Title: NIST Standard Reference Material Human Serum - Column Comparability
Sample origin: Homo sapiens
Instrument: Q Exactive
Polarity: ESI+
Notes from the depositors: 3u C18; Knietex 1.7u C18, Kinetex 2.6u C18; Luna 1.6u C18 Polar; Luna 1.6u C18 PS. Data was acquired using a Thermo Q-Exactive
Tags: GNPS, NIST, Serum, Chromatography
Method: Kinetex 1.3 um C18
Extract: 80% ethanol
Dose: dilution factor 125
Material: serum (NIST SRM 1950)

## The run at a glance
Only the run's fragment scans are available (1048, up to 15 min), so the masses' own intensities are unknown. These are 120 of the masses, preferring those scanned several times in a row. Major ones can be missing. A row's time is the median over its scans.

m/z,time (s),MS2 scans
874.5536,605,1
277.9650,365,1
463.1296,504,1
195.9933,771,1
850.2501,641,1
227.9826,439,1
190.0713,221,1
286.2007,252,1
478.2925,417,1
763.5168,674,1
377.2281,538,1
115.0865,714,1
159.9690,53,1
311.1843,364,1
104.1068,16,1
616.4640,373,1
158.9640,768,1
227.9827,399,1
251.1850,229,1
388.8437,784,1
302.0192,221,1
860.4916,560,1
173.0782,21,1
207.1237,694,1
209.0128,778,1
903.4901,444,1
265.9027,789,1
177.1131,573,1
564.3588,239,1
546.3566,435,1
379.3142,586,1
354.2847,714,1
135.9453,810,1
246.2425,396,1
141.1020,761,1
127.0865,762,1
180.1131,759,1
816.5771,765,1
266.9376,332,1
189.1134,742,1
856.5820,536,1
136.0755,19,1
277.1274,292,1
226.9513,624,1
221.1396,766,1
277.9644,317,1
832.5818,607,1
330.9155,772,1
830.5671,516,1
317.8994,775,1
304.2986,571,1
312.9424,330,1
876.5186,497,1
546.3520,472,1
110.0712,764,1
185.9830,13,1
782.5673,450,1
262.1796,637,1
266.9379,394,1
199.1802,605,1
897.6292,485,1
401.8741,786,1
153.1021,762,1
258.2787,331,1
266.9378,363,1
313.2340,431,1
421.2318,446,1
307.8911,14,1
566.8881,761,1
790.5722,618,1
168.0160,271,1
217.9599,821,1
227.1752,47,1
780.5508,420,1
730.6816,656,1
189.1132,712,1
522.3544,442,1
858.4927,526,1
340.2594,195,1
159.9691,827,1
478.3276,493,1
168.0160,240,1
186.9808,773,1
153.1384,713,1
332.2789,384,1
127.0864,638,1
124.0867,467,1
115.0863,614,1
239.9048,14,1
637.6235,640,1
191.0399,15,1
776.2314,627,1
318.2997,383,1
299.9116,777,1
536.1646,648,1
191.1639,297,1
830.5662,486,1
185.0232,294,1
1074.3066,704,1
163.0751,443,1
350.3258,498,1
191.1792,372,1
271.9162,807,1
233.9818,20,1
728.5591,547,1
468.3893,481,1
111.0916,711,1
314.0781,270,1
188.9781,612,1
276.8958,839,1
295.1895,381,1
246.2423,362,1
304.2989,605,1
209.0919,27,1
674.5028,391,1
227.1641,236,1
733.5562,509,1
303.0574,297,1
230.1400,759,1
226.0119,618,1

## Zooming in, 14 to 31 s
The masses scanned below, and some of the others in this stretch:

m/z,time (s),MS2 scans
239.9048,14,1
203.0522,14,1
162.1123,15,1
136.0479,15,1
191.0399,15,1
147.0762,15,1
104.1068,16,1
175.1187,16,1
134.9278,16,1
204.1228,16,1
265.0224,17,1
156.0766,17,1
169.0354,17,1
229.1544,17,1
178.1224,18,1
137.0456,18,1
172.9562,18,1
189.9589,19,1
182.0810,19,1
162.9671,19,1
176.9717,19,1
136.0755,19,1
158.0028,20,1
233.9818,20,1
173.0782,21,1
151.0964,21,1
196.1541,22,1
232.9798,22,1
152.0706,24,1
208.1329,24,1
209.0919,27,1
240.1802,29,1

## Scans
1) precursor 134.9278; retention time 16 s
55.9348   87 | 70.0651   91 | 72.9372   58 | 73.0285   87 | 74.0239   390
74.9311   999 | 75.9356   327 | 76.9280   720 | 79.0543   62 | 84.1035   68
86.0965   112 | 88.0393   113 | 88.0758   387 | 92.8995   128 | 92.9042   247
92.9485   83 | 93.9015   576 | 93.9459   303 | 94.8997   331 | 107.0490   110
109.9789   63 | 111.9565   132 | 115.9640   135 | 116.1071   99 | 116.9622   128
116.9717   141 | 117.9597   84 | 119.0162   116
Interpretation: Reads as inorganic or metal-containing ion. Estimated probability 0.80.

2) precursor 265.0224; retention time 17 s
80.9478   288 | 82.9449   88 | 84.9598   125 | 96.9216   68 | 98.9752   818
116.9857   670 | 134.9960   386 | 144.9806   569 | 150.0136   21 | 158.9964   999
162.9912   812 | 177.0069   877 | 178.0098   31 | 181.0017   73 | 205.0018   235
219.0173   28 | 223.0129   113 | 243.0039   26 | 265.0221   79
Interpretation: Likely calcium adduct ion: CaC7H13O8+. Estimated probability 0.92.

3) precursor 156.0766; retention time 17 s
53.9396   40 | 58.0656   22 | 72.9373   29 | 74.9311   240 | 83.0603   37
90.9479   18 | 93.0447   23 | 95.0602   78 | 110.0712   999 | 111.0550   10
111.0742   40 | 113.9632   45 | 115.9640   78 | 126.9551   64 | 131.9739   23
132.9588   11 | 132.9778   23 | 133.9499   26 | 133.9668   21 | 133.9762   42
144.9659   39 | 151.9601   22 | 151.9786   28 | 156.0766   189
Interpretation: C6H10N3O2+; most likely C6H9N3O2 as [M+H]+. No structure assigned. This scan alone may not settle the call. Estimated probability 0.78.
Structure candidates for C6H9N3O2 [M+H]+, most likely first:
histidine, NC(Cc1c[nH]cn1)C(=O)O (15%)
Cc1ncc(N)n1CC(=O)O (in silico) (5%)
3-Imidazolyl-alanine, NC(Cc1ncc[nH]1)C(=O)O (3%)
other (77%)
Fragment ions:
m/z 95.0602 C5H7N2+ loss of CH3NO2
m/z 110.0712 C5H8N3+ loss of CH2O2
m/z 156.0766 precursor

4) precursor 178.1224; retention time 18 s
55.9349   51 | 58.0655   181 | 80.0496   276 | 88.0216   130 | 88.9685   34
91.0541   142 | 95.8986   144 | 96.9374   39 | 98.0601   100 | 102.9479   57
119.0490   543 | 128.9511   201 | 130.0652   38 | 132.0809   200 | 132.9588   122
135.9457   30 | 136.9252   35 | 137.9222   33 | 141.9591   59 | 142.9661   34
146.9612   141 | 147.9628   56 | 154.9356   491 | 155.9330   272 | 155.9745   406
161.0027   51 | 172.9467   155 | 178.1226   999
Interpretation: Tentative composition C11H16NO+.

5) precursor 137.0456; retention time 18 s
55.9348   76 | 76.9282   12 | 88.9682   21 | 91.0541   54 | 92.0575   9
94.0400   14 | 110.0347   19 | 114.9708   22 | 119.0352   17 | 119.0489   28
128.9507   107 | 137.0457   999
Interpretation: Composition C5H5N4O+; not identified further. This scan alone may not settle the call.

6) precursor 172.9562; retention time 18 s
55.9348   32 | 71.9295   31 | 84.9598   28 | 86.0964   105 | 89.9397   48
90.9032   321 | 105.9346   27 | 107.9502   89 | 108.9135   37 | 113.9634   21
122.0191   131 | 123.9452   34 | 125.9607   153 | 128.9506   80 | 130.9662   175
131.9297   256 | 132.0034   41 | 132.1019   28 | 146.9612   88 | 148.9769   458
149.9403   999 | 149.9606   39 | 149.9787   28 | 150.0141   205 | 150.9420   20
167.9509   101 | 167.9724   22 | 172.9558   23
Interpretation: Reads as inorganic or metal-containing ion. Estimated probability 0.80.

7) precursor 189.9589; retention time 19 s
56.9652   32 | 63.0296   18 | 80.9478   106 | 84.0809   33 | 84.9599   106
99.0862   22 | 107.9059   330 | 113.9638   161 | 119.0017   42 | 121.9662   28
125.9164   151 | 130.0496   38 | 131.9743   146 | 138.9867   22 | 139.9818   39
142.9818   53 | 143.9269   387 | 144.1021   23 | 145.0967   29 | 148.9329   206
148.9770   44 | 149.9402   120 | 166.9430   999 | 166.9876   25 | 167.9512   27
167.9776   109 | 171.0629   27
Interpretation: Reads as inorganic or metal-containing ion. Estimated probability 0.80.

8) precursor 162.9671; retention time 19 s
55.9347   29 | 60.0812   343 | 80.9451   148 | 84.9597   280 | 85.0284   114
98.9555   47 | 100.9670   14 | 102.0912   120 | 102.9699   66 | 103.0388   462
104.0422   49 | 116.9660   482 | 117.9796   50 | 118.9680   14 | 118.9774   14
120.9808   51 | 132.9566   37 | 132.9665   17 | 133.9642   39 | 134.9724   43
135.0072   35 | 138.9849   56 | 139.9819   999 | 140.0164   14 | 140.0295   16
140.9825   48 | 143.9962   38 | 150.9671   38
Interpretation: Reads as inorganic or metal-containing ion. Estimated probability 0.80.

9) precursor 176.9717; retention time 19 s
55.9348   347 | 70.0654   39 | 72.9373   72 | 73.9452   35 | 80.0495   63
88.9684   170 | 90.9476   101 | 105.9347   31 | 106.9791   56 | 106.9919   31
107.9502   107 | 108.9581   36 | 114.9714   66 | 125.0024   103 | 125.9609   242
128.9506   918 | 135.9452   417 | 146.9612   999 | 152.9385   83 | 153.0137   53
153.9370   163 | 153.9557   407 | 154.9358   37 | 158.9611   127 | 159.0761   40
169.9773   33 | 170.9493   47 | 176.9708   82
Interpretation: Reads as inorganic or metal-containing ion. Estimated probability 0.80.

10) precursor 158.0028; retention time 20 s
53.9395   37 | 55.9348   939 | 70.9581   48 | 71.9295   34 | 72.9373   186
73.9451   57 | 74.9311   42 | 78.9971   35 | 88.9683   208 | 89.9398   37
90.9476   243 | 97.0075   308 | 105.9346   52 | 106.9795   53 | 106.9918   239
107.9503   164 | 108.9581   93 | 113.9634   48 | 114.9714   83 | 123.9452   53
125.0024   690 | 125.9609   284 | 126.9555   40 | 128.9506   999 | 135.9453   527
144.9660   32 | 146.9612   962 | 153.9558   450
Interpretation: Reads as inorganic or metal-containing ion. Estimated probability 0.80.

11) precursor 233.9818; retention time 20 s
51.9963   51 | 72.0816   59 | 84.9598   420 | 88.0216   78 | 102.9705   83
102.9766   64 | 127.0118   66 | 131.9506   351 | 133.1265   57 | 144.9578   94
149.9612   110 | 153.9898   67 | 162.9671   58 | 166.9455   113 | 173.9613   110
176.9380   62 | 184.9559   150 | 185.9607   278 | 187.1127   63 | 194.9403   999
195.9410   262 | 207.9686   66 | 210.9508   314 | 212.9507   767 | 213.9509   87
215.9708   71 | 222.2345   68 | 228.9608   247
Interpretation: Reads as inorganic or metal-containing ion. Estimated probability 0.80.

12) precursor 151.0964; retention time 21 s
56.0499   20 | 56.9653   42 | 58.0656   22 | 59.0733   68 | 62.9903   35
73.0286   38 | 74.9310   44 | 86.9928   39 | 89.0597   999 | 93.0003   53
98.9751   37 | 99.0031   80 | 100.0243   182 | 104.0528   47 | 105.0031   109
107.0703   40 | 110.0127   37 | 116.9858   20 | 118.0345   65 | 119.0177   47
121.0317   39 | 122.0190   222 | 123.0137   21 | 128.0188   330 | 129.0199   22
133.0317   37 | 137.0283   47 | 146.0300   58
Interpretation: Likely Triethylene glycol, OCCOCCOCCO (C6H14O4, [M+H]+). Estimated probability 0.77.
Structure candidates for C6H14O4 [M+H]+, most likely first:
Triethylene glycol, OCCOCCOCCO (77%)
other (23%)
Fragment ions:
m/z 89.0597 C4H9O2+ from *CCOCCO
m/z 107.0703 C4H11O3+ loss of C2H4O

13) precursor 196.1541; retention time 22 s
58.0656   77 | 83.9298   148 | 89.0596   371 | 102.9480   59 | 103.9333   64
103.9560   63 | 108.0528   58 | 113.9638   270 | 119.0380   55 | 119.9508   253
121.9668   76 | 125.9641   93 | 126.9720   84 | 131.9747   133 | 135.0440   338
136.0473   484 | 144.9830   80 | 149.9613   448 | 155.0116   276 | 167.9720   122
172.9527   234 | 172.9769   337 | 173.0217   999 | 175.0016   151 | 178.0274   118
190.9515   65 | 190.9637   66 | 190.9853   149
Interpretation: Tentative composition C8H22NO4+. This scan alone may not settle the call. Much of the strong signal is not assigned to this ion.

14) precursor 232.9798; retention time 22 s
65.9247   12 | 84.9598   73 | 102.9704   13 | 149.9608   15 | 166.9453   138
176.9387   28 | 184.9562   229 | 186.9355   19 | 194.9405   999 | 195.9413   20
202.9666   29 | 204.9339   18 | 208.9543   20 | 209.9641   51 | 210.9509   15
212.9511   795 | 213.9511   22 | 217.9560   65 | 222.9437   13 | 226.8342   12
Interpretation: Reads as inorganic or metal-containing ion. Estimated probability 0.80.

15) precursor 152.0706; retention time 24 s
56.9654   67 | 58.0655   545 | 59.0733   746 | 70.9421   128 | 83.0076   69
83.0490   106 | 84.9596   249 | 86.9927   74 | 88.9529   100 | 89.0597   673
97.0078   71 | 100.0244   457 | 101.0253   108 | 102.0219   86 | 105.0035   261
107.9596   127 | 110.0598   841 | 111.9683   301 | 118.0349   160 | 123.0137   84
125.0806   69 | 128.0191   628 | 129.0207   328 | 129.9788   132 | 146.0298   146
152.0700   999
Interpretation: Tentatively Acetaminophen, CC(=O)Nc1ccc(O)cc1 (C8H9NO2, [M+H]+).

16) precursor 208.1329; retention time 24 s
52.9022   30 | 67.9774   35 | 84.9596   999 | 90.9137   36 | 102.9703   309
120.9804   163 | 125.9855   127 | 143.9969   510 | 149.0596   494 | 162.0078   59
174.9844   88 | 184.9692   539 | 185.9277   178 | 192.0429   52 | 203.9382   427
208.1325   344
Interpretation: Tentative composition C12H18NO2+. Much of the strong signal is not assigned to this ion.

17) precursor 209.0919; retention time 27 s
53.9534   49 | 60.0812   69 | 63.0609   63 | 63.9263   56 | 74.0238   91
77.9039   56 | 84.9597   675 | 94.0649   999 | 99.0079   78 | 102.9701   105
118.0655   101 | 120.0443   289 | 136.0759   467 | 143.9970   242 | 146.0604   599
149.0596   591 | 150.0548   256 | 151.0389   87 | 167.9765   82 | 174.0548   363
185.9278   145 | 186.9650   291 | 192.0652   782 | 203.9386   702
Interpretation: Likely Kynurenine, Nc1ccccc1C(=O)CC(N)C(=O)O (C10H12N2O3, [M+H]+). Estimated probability 0.72. Likely class: Organooxygen compounds.
Structure candidates for C10H12N2O3 [M+H]+, most likely first:
Kynurenine, Nc1ccccc1C(=O)CC(N)C(=O)O (72%)
other (28%)
Fragment ions:
m/z 74.0238 C2H4NO2+
m/z 94.0649 C6H8N+ from *c1ccccc1N
m/z 99.0079 C4H3O3+
m/z 118.0655 C8H8N+ loss of C2H5NO3
m/z 120.0443 C7H6NO+ from *C(=O)c1ccccc1N
m/z 136.0759 C8H10NO+ from *CC(=O)c1ccccc1N
m/z 146.0604 C9H8NO+ loss of CH5NO2
m/z 149.0596 C9H9O2+ loss of CH4N2O
m/z 150.0548 C8H8NO2+ loss of C2H5NO
m/z 151.0389 C8H7O3+ loss of C2H6N2
m/z 174.0548 C10H8NO2+ loss of H2O + NH3
m/z 192.0652 C10H10NO3+ loss of NH3

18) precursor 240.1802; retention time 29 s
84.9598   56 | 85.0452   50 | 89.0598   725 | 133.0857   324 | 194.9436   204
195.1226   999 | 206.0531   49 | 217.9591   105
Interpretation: C10H26NO5+; most likely C10H22O5 as [M+NH4]+. No structure assigned. Estimated probability 0.77. Likely class: Organooxygen compounds.
Structure candidates for C10H22O5 [M+NH4]+, most likely first:
3,6,9,12-Tetraoxatetradecan-1-ol, CCOCCOCCOCCOCCO (48%)
other (52%)
Fragment ions:
m/z 89.0598 C4H9O2+
m/z 195.1226 C8H19O5+ loss of C2H7N

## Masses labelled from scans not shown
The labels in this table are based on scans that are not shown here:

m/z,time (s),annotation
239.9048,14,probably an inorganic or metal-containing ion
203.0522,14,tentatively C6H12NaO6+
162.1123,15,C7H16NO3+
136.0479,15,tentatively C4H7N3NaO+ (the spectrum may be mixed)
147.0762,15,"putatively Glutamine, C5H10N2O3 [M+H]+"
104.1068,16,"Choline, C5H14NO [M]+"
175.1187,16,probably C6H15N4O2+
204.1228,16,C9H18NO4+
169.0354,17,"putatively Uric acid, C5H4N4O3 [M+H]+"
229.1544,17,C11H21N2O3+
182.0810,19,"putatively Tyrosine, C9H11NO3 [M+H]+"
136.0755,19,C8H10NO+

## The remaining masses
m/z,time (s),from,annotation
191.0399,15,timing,probably [M+2Na-H]+ of the molecule that gives 147.0762 (putatively Glutamine)
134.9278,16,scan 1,probably an inorganic or metal-containing ion
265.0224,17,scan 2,probably a calcium adduct ion
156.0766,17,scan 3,probably C6H9N3O2 [M+H]+
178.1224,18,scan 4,tentatively C11H16NO+
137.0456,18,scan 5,probably C5H5N4O+
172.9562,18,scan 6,probably an inorganic or metal-containing ion
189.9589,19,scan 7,probably an inorganic or metal-containing ion
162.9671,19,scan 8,probably an inorganic or metal-containing ion
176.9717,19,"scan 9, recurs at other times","probably an inorganic or metal-containing ion (perhaps background, or a peak's tail)"
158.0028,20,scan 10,probably an inorganic or metal-containing ion
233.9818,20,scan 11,probably an inorganic or metal-containing ion
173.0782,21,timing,"probably [M+Na]+ of the molecule that gives 151.0964 (likely Triethylene glycol), usually a lab contaminant"
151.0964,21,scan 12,"likely Triethylene glycol, C6H14O4 [M+H]+, usually a lab contaminant"
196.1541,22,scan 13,tentatively C8H22NO4+ (the spectrum may be mixed)
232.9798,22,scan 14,probably an inorganic or metal-containing ion
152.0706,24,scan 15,"tentatively Acetaminophen, C8H9NO2 [M+H]+"
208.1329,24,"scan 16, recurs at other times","tentatively C12H18NO2+ (the spectrum may be mixed) (perhaps background, or a peak's tail)"
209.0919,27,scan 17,"likely Kynurenine, C10H12N2O3 [M+H]+"
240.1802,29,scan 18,probably C10H22O5 [M+NH4]+

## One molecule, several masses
- At 15 s, 2 masses probably come from one molecule, putatively Glutamine (C5H10N2O3): 147.0762 [M+H]+ and 191.0399 [M+2Na-H]+.
- At 21 s, 2 masses probably come from one molecule, likely Triethylene glycol (C6H14O4), usually a lab contaminant: 151.0964 [M+H]+ and 173.0782 [M+Na]+.